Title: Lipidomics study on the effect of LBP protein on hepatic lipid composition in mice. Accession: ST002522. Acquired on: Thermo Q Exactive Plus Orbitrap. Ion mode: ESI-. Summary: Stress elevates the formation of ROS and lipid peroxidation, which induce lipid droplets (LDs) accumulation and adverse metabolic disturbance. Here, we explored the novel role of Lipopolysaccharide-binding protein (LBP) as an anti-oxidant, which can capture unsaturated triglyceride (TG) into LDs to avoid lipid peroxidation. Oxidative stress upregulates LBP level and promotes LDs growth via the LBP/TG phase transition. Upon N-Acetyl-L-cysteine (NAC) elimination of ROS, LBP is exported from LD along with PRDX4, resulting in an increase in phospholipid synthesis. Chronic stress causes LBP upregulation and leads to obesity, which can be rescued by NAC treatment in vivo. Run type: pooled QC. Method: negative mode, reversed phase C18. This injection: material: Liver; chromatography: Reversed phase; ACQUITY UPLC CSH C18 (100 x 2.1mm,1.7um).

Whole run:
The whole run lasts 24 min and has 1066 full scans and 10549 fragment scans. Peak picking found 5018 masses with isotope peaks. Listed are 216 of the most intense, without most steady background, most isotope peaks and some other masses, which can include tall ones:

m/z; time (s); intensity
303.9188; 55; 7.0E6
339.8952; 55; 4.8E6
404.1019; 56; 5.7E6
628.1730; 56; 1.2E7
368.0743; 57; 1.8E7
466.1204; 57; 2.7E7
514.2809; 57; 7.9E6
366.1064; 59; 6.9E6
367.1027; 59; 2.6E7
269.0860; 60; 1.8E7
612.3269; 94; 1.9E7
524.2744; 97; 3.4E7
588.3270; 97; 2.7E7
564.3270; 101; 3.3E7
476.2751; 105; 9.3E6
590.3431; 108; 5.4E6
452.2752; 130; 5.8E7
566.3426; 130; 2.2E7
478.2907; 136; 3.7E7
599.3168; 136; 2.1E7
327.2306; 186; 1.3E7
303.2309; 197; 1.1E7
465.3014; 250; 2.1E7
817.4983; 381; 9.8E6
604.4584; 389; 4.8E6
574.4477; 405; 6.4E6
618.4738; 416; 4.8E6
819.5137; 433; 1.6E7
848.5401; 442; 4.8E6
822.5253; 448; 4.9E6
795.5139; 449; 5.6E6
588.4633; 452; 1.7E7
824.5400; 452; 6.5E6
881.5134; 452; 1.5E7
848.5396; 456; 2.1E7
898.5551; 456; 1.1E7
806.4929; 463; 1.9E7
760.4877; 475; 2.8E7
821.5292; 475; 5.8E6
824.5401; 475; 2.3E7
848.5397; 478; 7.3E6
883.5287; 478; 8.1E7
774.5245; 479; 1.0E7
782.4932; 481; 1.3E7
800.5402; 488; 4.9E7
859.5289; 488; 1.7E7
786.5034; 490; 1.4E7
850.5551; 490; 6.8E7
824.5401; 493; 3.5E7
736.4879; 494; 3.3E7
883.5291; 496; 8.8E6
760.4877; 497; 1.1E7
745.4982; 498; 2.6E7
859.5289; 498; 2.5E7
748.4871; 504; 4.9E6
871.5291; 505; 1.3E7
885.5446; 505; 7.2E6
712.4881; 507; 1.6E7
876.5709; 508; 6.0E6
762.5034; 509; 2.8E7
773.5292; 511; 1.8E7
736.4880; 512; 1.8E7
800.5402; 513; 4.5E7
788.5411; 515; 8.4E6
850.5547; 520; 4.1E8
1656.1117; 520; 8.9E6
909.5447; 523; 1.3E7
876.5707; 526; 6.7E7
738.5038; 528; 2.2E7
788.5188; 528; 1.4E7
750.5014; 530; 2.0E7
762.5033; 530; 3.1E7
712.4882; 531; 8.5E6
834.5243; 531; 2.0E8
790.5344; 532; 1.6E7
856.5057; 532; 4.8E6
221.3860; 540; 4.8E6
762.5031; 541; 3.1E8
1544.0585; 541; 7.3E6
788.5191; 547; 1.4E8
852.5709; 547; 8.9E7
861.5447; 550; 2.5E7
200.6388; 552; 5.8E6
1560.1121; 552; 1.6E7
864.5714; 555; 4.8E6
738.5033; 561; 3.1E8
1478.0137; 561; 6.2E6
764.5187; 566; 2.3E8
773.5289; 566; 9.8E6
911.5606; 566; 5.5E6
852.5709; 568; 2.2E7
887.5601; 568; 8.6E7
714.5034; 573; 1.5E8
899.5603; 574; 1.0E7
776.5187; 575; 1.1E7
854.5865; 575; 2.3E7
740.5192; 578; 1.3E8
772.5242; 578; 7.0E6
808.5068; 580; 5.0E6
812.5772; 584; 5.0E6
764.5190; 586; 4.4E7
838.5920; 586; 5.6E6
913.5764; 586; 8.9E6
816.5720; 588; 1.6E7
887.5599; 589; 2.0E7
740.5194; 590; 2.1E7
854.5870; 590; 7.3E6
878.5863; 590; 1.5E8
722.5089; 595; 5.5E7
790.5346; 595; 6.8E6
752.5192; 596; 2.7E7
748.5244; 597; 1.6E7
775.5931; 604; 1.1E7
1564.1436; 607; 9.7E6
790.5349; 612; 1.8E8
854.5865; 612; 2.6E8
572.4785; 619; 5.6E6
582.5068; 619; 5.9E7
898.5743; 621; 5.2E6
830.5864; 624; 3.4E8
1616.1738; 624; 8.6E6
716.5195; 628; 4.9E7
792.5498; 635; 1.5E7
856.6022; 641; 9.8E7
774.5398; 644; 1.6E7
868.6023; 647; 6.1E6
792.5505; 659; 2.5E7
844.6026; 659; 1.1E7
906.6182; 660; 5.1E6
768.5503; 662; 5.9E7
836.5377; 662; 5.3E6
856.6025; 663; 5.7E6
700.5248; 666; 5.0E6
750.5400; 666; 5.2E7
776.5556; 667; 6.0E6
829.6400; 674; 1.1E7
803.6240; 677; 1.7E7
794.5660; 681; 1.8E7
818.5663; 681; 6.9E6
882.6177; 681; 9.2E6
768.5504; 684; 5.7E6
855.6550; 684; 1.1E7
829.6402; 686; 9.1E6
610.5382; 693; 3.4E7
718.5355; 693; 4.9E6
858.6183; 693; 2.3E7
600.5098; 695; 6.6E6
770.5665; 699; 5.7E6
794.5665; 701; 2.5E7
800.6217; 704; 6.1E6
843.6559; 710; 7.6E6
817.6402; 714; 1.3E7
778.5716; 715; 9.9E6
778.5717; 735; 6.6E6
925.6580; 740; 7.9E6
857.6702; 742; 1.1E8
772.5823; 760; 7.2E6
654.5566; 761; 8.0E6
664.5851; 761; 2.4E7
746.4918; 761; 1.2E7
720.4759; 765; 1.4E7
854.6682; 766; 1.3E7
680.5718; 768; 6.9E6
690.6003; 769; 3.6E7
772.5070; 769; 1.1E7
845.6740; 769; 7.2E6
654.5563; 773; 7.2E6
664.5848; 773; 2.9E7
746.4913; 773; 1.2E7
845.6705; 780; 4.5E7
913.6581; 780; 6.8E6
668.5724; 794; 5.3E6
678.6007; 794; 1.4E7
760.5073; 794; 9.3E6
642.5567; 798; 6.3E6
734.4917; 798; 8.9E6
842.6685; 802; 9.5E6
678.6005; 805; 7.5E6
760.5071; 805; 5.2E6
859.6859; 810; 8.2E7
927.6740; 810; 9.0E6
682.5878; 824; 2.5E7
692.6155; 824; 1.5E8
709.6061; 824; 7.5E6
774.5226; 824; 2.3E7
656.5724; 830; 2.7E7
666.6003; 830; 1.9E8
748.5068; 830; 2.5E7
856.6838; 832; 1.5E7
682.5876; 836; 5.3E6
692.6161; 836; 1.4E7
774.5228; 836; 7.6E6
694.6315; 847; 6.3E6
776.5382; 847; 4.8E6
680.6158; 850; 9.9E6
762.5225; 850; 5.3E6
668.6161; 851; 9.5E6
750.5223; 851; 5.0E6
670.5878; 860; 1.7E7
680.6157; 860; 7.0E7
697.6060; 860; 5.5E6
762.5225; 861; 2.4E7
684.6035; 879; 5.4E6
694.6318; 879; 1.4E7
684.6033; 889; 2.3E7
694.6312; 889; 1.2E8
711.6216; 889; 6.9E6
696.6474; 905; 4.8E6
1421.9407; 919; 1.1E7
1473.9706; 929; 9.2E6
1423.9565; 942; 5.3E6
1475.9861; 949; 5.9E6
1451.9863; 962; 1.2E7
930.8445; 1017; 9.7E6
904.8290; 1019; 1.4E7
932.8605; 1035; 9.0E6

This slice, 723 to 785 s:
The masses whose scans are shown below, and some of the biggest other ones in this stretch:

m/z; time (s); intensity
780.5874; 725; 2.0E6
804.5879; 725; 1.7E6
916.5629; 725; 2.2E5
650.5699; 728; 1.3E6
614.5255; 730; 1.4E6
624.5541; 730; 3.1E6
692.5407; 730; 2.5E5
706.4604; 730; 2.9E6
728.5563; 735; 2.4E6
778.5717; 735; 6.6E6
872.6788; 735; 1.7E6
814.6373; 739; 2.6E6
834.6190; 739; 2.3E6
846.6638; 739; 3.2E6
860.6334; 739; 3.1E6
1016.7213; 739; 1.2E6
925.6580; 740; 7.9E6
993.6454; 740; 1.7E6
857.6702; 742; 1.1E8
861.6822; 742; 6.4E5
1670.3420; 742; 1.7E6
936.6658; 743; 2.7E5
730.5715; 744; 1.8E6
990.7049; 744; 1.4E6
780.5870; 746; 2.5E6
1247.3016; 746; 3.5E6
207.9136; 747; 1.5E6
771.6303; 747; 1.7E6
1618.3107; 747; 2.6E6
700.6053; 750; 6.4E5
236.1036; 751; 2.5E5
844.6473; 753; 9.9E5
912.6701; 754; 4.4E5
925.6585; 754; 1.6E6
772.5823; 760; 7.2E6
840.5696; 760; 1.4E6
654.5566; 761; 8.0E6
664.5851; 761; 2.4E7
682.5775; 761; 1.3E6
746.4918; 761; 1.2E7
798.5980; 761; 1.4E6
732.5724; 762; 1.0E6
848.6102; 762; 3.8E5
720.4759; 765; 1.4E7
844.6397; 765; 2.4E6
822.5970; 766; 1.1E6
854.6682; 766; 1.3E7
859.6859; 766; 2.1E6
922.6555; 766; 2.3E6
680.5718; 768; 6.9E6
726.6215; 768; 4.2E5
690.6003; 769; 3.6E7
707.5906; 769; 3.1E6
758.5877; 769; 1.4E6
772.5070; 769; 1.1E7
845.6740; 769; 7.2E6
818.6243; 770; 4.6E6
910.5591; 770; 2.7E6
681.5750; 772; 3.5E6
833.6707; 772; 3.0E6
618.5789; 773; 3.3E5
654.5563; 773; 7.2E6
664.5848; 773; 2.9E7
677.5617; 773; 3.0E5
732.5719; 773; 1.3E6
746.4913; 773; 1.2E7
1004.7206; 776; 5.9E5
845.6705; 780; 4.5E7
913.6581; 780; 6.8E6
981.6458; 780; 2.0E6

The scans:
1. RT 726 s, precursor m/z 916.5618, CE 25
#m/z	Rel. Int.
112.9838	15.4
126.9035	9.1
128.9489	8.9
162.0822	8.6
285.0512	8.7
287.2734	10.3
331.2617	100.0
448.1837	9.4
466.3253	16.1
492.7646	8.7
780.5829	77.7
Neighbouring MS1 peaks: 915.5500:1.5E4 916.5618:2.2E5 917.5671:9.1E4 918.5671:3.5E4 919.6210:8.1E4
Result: Likely the lipid PE O-42:7 (C47H82NO7P, [M+CF3COO]-). Another ion of the same compound would help confirm this.
Peaks: 331.2617 = C22H35O2-; 287.2734 = C18H36FO-

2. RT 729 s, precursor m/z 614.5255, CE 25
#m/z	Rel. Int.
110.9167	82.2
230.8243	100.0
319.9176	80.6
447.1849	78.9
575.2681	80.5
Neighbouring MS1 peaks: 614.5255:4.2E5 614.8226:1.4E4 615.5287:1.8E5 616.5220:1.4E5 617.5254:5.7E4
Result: Reads as inorganic or metal-containing ion.

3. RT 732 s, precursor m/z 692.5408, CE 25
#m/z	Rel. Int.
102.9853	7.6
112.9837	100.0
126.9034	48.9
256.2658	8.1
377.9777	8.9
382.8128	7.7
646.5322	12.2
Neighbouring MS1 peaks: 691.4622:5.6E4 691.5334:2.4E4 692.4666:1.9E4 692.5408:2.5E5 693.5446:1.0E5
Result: Tentative composition C39H75NNaO7-. Another ion of the same compound would help confirm this. Some main peaks are unassigned, so the spectrum may be mixed.

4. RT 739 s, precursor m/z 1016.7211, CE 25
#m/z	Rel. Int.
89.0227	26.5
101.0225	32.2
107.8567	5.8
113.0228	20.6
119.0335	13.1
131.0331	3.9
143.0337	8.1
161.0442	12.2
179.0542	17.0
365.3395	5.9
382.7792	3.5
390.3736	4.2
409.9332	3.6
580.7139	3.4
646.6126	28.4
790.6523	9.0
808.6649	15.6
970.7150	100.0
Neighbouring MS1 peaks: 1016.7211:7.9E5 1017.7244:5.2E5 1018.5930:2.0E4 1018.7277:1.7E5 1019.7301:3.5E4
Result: Ion formula C55H102NO15-; adduct and structure open. Class: Sphingolipids.
Peaks: 970.7150 = C54H100NO13- loss of CH2O2; 790.6523 = C48H88NO7-; 365.3395 = C24H45O2-; 179.0542 = C6H11O6-; 161.0442 = C6H9O5-; 143.0337 = C6H7O4-; 119.0335 = C4H7O4-; 113.0228 = C5H5O3-

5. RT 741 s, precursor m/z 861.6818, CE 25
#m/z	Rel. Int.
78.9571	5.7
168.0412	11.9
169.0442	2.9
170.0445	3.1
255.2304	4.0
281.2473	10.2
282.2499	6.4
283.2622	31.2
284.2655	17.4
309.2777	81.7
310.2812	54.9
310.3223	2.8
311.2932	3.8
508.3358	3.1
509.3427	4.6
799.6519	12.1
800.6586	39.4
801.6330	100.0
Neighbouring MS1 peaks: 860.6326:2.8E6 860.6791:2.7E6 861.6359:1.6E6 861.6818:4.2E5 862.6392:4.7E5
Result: Likely the lipid SM 42:1;O2 (C47H95N2O6P, [M+HCOO]-). The selected precursor is its M+2 isotope peak. The spectrum may be mixed.

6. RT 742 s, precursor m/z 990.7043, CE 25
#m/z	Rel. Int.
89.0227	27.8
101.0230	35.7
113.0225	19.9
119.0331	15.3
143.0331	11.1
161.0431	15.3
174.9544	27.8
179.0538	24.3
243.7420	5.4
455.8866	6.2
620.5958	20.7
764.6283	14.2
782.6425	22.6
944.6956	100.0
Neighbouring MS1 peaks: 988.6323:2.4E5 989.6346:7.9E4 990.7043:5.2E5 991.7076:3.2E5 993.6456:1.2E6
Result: Likely formula C52H99NO13 ([M+HCOO]-, ion C53H100NO15-). Class: Sphingolipids.
Peaks: 944.6956 = C52H98NO13- loss of CH2O2; 764.6283 = C50H84O5-•; 620.5958 = C40H78NO3-; 179.0538 = C6H11O6-; 143.0331 = C6H7O4-; 119.0331 = C4H7O4-; 101.0230 = C4H5O3-

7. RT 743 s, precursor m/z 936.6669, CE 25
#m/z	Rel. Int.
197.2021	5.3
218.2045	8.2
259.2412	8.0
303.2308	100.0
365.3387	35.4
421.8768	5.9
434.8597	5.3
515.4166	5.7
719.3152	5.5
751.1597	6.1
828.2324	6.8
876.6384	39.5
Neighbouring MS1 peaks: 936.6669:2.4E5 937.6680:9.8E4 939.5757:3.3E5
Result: PC 20:4_24:1, C52H94NO8P, [M+HCOO]-; phosphatidylcholine by its class-specific fragments.
Peaks: 365.3387 = C24H45O2-; 303.2308 = C20H31O2-; 259.2412 = C19H31-

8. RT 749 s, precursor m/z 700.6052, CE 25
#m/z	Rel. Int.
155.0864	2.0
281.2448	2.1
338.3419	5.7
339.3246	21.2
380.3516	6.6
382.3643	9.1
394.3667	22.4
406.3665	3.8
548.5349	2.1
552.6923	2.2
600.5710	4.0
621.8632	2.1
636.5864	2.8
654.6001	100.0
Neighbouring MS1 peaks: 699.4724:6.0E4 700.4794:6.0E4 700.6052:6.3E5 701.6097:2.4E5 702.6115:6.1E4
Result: Ion formula C41H82NO7-; adduct and structure open.
Peaks: 654.6001 = C40H80NO5- loss of CH2O2; 394.3667 = C25H48NO2-; 380.3516 = C24H46NO2-; 339.3246 = C22H43O2-

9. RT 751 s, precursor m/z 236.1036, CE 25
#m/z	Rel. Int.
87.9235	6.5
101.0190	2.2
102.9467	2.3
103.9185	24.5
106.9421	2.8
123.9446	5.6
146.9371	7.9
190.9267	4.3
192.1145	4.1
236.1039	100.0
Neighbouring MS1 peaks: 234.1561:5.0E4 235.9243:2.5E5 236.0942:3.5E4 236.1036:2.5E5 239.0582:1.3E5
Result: Reads as inorganic or metal-containing ion. The spectrum may be mixed.

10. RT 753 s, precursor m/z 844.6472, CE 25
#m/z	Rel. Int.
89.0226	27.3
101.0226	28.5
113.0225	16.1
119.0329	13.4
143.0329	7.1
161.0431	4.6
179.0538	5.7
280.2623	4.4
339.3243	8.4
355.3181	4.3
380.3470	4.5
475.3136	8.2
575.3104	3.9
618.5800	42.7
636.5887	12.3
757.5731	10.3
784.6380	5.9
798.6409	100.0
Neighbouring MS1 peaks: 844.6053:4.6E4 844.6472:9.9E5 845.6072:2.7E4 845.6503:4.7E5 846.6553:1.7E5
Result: Ion formula C47H90NO11-; adduct and structure open.
Peaks: 798.6409 = C46H88NO9- loss of CH2O2; 636.5887 = C40H78NO4-; 618.5800 = C40H76NO3-; 355.3181 = C22H43O3-; 339.3243 = C22H43O2-; 280.2623 = C18H34NO-; 179.0538 = C6H11O6-; 143.0329 = C6H7O4-

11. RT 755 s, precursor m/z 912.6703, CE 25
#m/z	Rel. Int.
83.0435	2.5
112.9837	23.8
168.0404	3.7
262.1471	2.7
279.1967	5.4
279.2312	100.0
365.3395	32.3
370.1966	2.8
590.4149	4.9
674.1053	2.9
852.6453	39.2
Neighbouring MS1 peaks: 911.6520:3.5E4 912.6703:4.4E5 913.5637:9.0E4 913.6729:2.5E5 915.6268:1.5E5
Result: Tentative composition C49H95NNaO12-. Another ion of the same compound would help confirm this.
Peaks: 365.3395 = C24H45O2-; 279.2312 = C18H31O2-

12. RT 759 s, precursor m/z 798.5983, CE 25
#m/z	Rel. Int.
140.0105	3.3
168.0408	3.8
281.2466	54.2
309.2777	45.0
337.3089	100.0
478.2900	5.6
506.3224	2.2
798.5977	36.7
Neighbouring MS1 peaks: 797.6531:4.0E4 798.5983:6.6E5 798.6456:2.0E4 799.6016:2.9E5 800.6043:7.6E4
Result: Fragments are those of a phosphatidylethanolamine. Mass fits PE 40:2, C45H86NO8P, as [M-H]-.
Peaks: 798.5977 = C45H85NO8P- precursor; 478.2900 = C23H45NO7P-; 337.3089 = C22H41O2-; 309.2777 = C20H37O2-; 281.2466 = C18H33O2-

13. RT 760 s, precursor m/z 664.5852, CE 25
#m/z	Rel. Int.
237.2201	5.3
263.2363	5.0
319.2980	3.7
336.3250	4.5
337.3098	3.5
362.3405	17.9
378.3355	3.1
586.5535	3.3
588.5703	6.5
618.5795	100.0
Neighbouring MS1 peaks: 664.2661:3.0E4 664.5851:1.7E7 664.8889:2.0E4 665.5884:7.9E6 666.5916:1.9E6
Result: Ion formula C41H78NO5-; adduct and structure open. Class: Sphingolipids.
Peaks: 618.5795 = C40H76NO3- loss of CH2O2; 362.3405 = C24H44NO-; 336.3250 = C22H42NO-; 263.2363 = C18H31O-; 237.2201 = C16H29O-

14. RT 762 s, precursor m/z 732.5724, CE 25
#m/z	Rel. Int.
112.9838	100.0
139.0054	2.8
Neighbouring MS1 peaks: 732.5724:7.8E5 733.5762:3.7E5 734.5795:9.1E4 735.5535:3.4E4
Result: Comes out with scan 13, and the two masses fit one molecule, C40H77NO3, as [M+HCOO]- there and [M+HCOO+HCOONa]- here. The ion is then C42H79NNaO7-.
Peaks: 112.9838 = C2H2NaO4-

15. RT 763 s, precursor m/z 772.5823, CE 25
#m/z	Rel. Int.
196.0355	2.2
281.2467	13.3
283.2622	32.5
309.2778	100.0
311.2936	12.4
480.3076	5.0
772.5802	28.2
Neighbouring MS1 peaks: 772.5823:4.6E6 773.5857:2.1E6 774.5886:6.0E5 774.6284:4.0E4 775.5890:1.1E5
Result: Level 3: PE 38:1 | C43H84NO8P | [M-H]-.
Peaks: 772.5802 = C43H83NO8P- precursor; 311.2936 = C20H39O2-; 309.2778 = C20H37O2-; 283.2622 = C18H35O2-; 281.2467 = C18H33O2-

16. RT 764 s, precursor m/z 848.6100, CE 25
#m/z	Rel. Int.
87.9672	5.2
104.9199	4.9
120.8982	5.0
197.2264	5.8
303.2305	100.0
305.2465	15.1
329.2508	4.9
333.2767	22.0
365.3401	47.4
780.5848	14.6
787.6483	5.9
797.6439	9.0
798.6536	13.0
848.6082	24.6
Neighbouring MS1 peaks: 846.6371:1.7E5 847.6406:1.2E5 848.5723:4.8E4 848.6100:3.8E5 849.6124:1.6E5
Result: [M-H]- of PE 44:5, C49H88NO8P.
Peaks: 848.6082 = C49H87NO8P- precursor; 780.5848 = C45H83NO7P- loss of C4H4O; 365.3401 = C24H45O2-; 333.2767 = C22H37O2-; 305.2465 = C20H33O2-; 303.2305 = C20H31O2-; 197.2264 = C14H29-

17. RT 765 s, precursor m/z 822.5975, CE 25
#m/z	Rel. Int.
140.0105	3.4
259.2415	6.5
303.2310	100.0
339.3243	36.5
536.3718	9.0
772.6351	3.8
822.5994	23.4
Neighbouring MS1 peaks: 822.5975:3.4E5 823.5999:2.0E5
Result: Fragments are those of a phosphatidylethanolamine. Mass fits PE 20:4_22:0, C47H86NO8P, as [M-H]-.
Peaks: 822.5994 = C47H85NO8P- precursor; 339.3243 = C22H43O2-; 303.2310 = C20H31O2-; 259.2415 = C19H31-

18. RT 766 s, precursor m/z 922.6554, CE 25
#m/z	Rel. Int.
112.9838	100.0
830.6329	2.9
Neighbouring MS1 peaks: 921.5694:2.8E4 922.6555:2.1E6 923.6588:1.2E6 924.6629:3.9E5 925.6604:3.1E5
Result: Ion formula C50H93NNaO12-; adduct and structure open. Another ion of the same compound would help confirm this.
Peaks: 112.9838 = C2H2NaO4-

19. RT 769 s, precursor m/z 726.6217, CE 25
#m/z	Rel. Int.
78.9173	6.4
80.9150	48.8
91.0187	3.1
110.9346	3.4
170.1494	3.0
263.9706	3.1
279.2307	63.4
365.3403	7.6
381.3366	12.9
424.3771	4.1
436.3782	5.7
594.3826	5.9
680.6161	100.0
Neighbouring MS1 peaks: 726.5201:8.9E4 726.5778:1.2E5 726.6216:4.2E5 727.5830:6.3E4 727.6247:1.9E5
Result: Ion formula C43H84NO7-; adduct and structure open. Class: Sphingolipids.
Peaks: 680.6161 = C42H82NO5- loss of CH2O2; 424.3771 = C26H50NO3-; 381.3366 = C27H43N-•; 365.3403 = C24H45O2-; 279.2307 = C18H31O2-

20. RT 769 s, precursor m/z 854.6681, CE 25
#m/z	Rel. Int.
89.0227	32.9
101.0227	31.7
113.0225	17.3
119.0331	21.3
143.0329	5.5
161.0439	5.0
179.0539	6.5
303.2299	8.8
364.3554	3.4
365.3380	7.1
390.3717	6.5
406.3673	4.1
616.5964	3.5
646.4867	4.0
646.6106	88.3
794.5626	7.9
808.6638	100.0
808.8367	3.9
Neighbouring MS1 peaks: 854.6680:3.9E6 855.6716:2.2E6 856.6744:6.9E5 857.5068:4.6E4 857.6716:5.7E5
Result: Ion formula C49H92NO10-; adduct and structure open.

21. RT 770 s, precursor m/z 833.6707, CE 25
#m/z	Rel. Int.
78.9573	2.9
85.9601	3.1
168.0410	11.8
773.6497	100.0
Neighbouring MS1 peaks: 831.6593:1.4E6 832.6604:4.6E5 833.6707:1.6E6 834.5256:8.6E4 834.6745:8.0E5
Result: [M+HCOO]- of SM 40:0;O2, C45H93N2O6P.
Peaks: 773.6497 = C44H90N2O6P- loss of C2H4O2; 168.0410 = C4H11NO4P-

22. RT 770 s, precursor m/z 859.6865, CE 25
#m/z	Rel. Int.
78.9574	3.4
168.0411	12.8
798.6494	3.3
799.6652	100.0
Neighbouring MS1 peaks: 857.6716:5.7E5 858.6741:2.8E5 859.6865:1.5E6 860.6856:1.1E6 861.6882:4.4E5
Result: SM 42:1;O2, C47H95N2O6P, [M+HCOO]-; sphingomyelin by its class-specific fragments.
Peaks: 799.6652 = C46H92N2O6P- loss of C2H4O2; 168.0411 = C4H11NO4P-

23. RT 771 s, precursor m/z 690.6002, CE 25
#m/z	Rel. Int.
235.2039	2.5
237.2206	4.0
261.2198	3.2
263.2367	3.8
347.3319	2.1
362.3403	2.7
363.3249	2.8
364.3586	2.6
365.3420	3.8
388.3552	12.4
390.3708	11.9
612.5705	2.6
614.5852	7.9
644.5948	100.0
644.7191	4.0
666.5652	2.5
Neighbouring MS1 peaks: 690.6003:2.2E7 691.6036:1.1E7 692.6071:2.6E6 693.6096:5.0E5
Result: Ion formula C43H80NO5-; adduct and structure open.
Peaks: 644.5948 = C42H78NO3- loss of CH2O2; 614.5852 = C41H76NO2- loss of C2H4O3; 390.3708 = C26H48NO-; 388.3552 = C26H46NO-; 237.2206 = C16H29O-

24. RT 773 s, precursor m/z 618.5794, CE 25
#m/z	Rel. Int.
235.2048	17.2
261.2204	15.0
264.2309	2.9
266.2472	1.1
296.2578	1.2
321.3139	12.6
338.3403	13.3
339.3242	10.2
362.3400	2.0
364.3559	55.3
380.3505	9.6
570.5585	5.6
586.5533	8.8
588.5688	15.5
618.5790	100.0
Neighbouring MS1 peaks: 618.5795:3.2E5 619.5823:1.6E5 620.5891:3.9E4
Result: Likely the lipid Cer 40:2;O2 (C40H77NO3, [M-H]-).
Peaks: 618.5790 = C40H76NO3- precursor; 588.5688 = C39H74NO2- loss of CH2O; 586.5533 = C39H72NO2- loss of CH4O; 570.5585 = C39H72NO- loss of CH4O2; 380.3505 = C24H46NO2-; 364.3559 = C24H46NO-; 339.3242 = C22H43O2-; 338.3403 = C22H44NO-; 321.3139 = C22H41O-; 264.2309 = C17H30NO-; 261.2204 = C18H29O-; 235.2048 = C16H27O-

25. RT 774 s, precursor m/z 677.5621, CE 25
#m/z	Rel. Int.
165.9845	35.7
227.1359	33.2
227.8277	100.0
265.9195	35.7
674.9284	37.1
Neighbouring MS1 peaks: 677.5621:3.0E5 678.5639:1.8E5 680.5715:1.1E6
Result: Reads as inorganic or metal-containing ion.

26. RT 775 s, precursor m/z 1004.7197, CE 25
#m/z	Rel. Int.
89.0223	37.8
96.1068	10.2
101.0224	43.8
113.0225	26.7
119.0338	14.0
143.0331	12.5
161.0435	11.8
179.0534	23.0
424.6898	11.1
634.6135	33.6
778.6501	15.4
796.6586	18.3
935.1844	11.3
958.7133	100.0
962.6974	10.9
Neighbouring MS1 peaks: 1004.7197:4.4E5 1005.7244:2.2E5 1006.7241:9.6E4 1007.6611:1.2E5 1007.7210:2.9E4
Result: Neutral losses: CH2O2 to 958.7133.

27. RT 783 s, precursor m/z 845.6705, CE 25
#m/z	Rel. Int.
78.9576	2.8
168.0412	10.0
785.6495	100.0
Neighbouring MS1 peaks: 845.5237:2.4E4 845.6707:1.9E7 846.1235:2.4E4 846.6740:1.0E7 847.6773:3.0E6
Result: Likely formula C46H93N2O6P ([M+HCOO]-, ion C47H94N2O8P-). Class: Sphingolipids.
Peaks: 785.6495 = C45H90N2O6P- loss of C2H4O2; 168.0412 = C4H11NO4P-

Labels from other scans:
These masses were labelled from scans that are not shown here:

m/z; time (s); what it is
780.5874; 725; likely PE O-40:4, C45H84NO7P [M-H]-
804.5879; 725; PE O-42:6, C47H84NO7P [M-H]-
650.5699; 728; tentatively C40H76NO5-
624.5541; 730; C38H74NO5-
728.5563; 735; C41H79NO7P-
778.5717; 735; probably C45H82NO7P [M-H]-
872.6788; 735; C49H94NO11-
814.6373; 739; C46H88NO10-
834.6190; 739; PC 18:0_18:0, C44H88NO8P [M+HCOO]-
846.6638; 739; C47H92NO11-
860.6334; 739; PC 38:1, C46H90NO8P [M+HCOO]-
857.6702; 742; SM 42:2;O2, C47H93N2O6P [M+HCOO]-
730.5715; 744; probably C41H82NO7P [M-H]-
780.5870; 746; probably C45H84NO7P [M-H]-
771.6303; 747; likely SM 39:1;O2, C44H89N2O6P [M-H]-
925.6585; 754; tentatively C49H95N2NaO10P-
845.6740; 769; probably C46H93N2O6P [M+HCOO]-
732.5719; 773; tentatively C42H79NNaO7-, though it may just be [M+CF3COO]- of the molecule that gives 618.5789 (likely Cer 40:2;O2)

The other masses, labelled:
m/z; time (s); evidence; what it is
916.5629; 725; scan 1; likely PE O-42:7, C47H82NO7P [M+CF3COO]-
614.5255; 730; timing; probably [M+Cl]- of the molecule that gives 624.5541 (C37H73NO3)
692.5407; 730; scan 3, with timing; probably [M+HCOO+HCOONa]- of the molecule that gives 624.5541 (C37H73NO3)
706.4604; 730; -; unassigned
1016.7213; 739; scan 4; C55H102NO15-
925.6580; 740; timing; probably [M+HCOO+HCOONa]- of the molecule that gives 857.6702 (SM 42:2;O2)
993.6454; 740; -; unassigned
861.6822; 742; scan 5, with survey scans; probably an isotope peak of 857.6702
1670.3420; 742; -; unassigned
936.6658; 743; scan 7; PC 20:4_24:1, C52H94NO8P [M+HCOO]-
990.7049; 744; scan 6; probably C52H99NO13 [M+HCOO]-
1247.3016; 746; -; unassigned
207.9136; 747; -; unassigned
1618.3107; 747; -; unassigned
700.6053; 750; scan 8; C41H82NO7-
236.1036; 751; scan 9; probably an inorganic or metal-containing ion
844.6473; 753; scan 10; C47H90NO11-
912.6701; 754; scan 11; tentatively C49H95NNaO12-
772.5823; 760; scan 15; PE 38:1, C43H84NO8P [M-H]-
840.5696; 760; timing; probably [M-H+HCOONa]- of the molecule that gives 772.5823 (PE 38:1)
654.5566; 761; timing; probably [M+Cl]- of the molecule that gives 664.5851 (C40H77NO3)
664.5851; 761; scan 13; C41H78NO5-, which with 654.5566 and 732.5724 fits [M+HCOO]- of C40H77NO3
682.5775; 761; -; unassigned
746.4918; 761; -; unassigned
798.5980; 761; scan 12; PE 40:2, C45H86NO8P [M-H]-
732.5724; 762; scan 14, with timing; probably [M+HCOO+HCOONa]- of the molecule that gives 664.5851 (C40H77NO3)
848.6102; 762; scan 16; PE 44:5, C49H88NO8P [M-H]-
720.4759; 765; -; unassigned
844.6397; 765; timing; probably [M+Cl]- of the molecule that gives 854.6682 (C48H91NO8)
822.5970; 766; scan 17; PE 20:4_22:0, C47H86NO8P [M-H]-
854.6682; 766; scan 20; probably C49H92NO10-, which with 844.6397 and 922.6555 fits [M+HCOO]- of C48H91NO8
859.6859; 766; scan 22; SM 42:1;O2, C47H95N2O6P [M+HCOO]-
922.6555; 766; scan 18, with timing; probably [M+HCOO+HCOONa]- of the molecule that gives 854.6682 (C48H91NO8)
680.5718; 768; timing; probably [M+Cl]- of the molecule that gives 690.6003 (C42H79NO3)
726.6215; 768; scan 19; C43H84NO7-
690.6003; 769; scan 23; C43H80NO5-, which with 680.5718, 707.5906 and 758.5877 fits [M+HCOO]- of C42H79NO3
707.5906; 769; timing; probably [M+NO3]- of the molecule that gives 690.6003 (C42H79NO3)
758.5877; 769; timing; probably [M+HCOO+HCOONa]- of the molecule that gives 690.6003 (C42H79NO3)
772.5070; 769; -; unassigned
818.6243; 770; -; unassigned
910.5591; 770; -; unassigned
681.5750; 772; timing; probably [M+NO3]- of the molecule that gives 618.5789 (likely Cer 40:2;O2)
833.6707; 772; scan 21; SM 40:0;O2, C45H93N2O6P [M+HCOO]-
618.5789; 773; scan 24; likely Cer 40:2;O2, C40H77NO3 [M-H]-
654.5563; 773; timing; probably [M+Cl]- of the molecule that gives 618.5789 (likely Cer 40:2;O2)
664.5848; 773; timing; probably [M+HCOO]- of the molecule that gives 618.5789 (likely Cer 40:2;O2)
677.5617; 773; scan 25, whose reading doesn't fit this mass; unassigned
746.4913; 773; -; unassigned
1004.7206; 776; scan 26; unassigned
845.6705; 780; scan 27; probably C46H93N2O6P [M+HCOO]-
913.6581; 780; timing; probably [M+HCOO+HCOONa]- of the molecule that gives 845.6705 (C46H93N2O6P)
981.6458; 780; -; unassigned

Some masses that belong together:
- At 730 s, 3 masses probably come from one molecule, C37H73NO3: 624.5541 [M+HCOO]-, 614.5255 [M+Cl]- and 692.5407 [M+HCOO+HCOONa]-.
- At 742 s, 2 masses probably come from one molecule, SM 42:2;O2 (C47H93N2O6P): 857.6702 [M+HCOO]- and 925.6580 [M+HCOO+HCOONa]-.
- At 760 s, 2 masses probably come from one molecule, PE 38:1 (C43H84NO8P): 772.5823 [M-H]- and 840.5696 [M-H+HCOONa]-.
- At 761 s, 3 masses probably come from one molecule, C40H77NO3: 664.5851 [M+HCOO]-, 654.5566 [M+Cl]- and 732.5724 [M+HCOO+HCOONa]-.
- At 766 s, 3 masses probably come from one molecule, C48H91NO8: 854.6682 [M+HCOO]-, 844.6397 [M+Cl]- and 922.6555 [M+HCOO+HCOONa]-.
- At 769 s, 4 masses probably come from one molecule, C42H79NO3: 690.6003 [M+HCOO]-, 680.5718 [M+Cl]-, 707.5906 [M+NO3]- and 758.5877 [M+HCOO+HCOONa]-.
- At 773 s, 4 masses probably come from one molecule, likely Cer 40:2;O2 (C40H77NO3): 618.5789 [M-H]-, 664.5848 [M+HCOO]-, 654.5563 [M+Cl]- and 681.5750 [M+NO3]-.
- At 780 s, 2 masses probably come from one molecule, C46H93N2O6P: 845.6705 [M+HCOO]- and 913.6581 [M+HCOO+HCOONa]-.